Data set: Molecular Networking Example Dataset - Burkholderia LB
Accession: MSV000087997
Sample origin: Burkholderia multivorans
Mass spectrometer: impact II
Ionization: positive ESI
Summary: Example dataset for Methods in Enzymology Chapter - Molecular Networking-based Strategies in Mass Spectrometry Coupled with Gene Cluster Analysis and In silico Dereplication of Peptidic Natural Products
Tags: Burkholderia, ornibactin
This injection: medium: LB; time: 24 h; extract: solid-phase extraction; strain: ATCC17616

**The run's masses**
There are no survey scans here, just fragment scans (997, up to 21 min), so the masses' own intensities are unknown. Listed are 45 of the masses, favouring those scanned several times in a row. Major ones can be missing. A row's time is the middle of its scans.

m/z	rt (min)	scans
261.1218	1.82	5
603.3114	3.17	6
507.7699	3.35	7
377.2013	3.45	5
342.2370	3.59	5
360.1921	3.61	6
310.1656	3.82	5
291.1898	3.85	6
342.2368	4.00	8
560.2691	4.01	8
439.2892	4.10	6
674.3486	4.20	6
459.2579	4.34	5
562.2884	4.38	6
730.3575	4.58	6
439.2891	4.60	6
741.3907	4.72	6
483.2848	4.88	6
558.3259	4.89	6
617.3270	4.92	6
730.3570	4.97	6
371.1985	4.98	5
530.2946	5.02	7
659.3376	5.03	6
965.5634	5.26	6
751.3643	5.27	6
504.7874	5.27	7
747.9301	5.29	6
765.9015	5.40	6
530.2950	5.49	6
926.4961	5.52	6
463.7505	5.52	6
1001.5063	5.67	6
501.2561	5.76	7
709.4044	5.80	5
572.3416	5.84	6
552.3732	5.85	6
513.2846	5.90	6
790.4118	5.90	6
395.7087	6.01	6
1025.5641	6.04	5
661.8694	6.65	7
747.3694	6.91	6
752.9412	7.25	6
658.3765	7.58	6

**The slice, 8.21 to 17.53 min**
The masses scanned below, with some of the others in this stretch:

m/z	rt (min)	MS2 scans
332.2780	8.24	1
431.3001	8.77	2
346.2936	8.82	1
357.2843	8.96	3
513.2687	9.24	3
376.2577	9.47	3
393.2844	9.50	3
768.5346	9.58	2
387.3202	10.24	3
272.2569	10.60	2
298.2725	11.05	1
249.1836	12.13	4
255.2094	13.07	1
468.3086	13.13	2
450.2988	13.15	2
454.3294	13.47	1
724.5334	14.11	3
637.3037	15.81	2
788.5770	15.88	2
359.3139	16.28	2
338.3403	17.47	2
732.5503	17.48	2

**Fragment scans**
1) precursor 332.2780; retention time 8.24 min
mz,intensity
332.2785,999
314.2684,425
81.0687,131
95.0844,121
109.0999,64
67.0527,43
Composition C18H38NO4+; not identified further. Estimated probability 0.96.
Peak formulas, by exact mass: 332.2785 C18H38NO4+ (precursor); 314.2684 C18H36NO3+ loss of H2O; 109.0999 C8H13+; 95.0844 C7H11+; 81.0687 C6H9+

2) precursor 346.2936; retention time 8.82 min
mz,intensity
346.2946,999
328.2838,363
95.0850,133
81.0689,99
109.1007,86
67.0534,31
Composition C19H40NO4+; not identified further. Estimated probability 0.96.
Peak formulas, by exact mass: 346.2946 C19H40NO4+ (precursor); 328.2838 C19H38NO3+ loss of H2O; 109.1007 C8H13+; 95.0850 C7H11+; 81.0689 C6H9+; 67.0534 C5H7+

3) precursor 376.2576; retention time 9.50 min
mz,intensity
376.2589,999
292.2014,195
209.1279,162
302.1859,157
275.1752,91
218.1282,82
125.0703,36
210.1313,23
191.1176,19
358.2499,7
Composition C21H34N3O3+; not identified further. Estimated probability 0.94.
Peak formulas, by exact mass: 376.2589 C21H34N3O3+ (precursor); 292.2014 C16H26N3O2+ loss of C5H8O; 218.1282 C12H16N3O+; 209.1279 C11H17N2O2+; 191.1176 C11H15N2O+; 125.0703 C6H9N2O+

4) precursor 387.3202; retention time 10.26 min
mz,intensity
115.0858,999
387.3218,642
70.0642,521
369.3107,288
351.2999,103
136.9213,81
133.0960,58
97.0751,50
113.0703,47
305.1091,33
Level 3: C21H42N2O4 | [M+H]+ | 3-hydroxyhexadecanoyl ornithine or isomer | CCCCCCCCCCCCCC(O)CC(=O)NC(CCCN)C(=O)O Chain, branch and double-bond positions are not determined.
Peak formulas, by exact mass: 387.3218 C21H43N2O4+ (precursor); 369.3107 C21H41N2O3+ loss of H2O; 351.2999 C21H39N2O2+ loss of 2 H2O; 133.0960 C5H13N2O2+; 115.0858 C5H11N2O+; 113.0703 C5H9N2O+; 70.0642 C4H8N+

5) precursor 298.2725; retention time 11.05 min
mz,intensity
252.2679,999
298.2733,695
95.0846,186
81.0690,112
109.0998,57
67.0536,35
C18H36NO2+; most likely C18H35NO2 as [M+H]+. No structure assigned. Estimated probability 0.94.
Chance of each structure for C18H35NO2 [M+H]+: 2-aminooctadec-9-enoic acid, CCCCCCCCC=CCCCCCCC(N)C(=O)O 41%; 6-dodecylpiperidine-2-carboxylic acid, CCCCCCCCCCCCC1CCCC(C(=O)O)N1 6%; not listed 53%
Peak formulas, by exact mass: 298.2733 C18H36NO2+ (precursor); 252.2679 C17H34N+ loss of CH2O2; 109.0998 C8H13+; 95.0846 C7H11+; 81.0690 C6H9+

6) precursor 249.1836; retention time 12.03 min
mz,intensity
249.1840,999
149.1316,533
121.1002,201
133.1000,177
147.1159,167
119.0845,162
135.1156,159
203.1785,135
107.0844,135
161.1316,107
Composition C16H25O2+; not identified further. Estimated probability 1.00.
Peak formulas, by exact mass: 249.1840 C16H25O2+ (precursor); 203.1785 C15H23+ loss of CH2O2; 161.1316 C12H17+ loss of C4H8O2; 149.1316 C11H17+; 147.1159 C11H15+; 135.1156 C10H15+; 133.1000 C10H13+; 121.1002 C9H13+; 119.0845 C9H11+; 107.0844 C8H11+

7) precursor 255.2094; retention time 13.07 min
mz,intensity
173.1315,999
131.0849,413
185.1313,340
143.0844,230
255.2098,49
Composition C19H27+; not identified further. Estimated probability 0.98.
Peak formulas, by exact mass: 255.2098 C19H27+ (precursor); 185.1313 C14H17+ loss of C5H10; 173.1315 C13H17+ loss of C6H10; 143.0844 C11H11+; 131.0849 C10H11+

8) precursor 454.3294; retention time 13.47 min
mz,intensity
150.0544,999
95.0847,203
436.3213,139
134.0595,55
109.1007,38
C29H44NO3+; most likely C29H43NO3 as [M+H]+. No structure assigned. Estimated probability 0.90. Likely class: Prenol lipids.
Peak formulas, by exact mass: 150.0544 C8H8NO2+; 134.0595 C8H8NO+; 95.0847 C7H11+

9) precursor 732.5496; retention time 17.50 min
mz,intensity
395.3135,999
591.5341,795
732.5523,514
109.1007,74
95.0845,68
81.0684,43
phosphatidylethanolamine; PE 35:1; C40H78NO8P; [M+H]+.
Peak formulas, by exact mass: 732.5523 C40H79NO8P+ (precursor); 395.3135 C24H43O4+; 109.1007 C8H13+; 95.0845 C7H11+

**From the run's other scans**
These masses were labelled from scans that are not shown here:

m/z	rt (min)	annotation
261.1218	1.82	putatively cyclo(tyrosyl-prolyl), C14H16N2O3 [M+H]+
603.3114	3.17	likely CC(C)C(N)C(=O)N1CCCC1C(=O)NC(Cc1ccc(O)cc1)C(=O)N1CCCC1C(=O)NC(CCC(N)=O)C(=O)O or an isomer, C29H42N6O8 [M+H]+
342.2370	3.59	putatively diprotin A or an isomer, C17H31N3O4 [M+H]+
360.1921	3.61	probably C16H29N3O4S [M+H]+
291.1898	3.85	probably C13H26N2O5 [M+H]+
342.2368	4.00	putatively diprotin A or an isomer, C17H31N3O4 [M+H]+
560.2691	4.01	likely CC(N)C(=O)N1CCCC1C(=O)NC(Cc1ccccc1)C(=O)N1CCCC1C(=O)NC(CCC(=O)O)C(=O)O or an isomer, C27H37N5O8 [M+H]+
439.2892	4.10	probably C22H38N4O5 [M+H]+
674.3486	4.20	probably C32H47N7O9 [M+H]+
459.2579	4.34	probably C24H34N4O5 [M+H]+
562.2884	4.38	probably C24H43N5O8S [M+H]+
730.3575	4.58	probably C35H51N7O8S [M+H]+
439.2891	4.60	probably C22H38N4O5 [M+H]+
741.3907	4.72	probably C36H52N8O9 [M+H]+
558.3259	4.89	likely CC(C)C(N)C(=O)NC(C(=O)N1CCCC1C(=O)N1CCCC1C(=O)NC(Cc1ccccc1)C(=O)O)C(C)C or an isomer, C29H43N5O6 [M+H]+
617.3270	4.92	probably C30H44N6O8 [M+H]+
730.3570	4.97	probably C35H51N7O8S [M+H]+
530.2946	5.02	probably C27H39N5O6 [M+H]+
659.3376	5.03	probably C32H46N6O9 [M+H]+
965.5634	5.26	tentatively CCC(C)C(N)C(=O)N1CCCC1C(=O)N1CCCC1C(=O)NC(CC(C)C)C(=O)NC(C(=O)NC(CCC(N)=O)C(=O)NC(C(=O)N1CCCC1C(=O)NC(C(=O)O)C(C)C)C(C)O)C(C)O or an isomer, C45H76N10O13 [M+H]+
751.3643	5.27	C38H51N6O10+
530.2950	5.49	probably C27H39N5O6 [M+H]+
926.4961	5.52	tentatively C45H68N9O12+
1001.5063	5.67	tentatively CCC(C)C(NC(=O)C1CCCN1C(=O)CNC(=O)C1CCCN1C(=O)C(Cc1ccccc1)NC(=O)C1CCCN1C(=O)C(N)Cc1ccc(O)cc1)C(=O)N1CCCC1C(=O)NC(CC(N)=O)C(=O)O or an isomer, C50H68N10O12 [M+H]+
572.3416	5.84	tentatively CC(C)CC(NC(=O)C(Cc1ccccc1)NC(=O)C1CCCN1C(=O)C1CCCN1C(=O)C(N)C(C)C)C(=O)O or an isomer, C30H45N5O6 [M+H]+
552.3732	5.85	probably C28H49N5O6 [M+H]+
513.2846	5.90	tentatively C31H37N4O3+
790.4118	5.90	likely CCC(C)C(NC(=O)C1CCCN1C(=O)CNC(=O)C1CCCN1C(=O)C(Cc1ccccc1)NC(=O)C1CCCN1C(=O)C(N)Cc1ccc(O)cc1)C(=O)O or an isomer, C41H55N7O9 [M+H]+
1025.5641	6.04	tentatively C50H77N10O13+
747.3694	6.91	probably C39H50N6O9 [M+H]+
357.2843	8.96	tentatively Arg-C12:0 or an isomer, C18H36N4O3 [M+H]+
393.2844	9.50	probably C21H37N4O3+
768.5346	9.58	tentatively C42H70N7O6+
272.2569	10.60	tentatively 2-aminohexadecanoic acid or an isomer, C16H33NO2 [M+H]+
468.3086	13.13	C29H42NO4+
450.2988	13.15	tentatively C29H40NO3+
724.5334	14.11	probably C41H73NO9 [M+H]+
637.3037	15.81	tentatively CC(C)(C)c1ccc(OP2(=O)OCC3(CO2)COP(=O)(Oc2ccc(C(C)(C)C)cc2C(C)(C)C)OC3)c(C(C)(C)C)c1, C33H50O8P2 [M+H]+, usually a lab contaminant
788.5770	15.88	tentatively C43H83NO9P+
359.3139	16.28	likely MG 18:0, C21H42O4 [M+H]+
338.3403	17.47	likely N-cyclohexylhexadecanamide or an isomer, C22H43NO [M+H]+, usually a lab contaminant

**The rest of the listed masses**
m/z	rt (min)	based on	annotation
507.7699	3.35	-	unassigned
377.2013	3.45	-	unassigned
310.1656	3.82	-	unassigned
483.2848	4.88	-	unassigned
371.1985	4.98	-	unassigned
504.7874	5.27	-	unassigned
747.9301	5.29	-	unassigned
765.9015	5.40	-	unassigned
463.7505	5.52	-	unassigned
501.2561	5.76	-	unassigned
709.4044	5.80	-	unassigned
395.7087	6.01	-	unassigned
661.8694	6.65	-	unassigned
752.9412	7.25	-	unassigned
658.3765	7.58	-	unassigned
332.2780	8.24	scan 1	C18H38NO4+
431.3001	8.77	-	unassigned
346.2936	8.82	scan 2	C19H40NO4+
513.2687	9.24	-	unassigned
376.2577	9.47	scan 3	C21H34N3O3+
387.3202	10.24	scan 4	tentatively 3-hydroxyhexadecanoyl ornithine or an isomer, C21H42N2O4 [M+H]+
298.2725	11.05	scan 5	probably C18H35NO2 [M+H]+
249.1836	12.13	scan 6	C16H25O2+
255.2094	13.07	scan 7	C19H27+
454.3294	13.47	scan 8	probably C29H43NO3 [M+H]+
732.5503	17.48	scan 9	PE 35:1, C40H78NO8P [M+H]+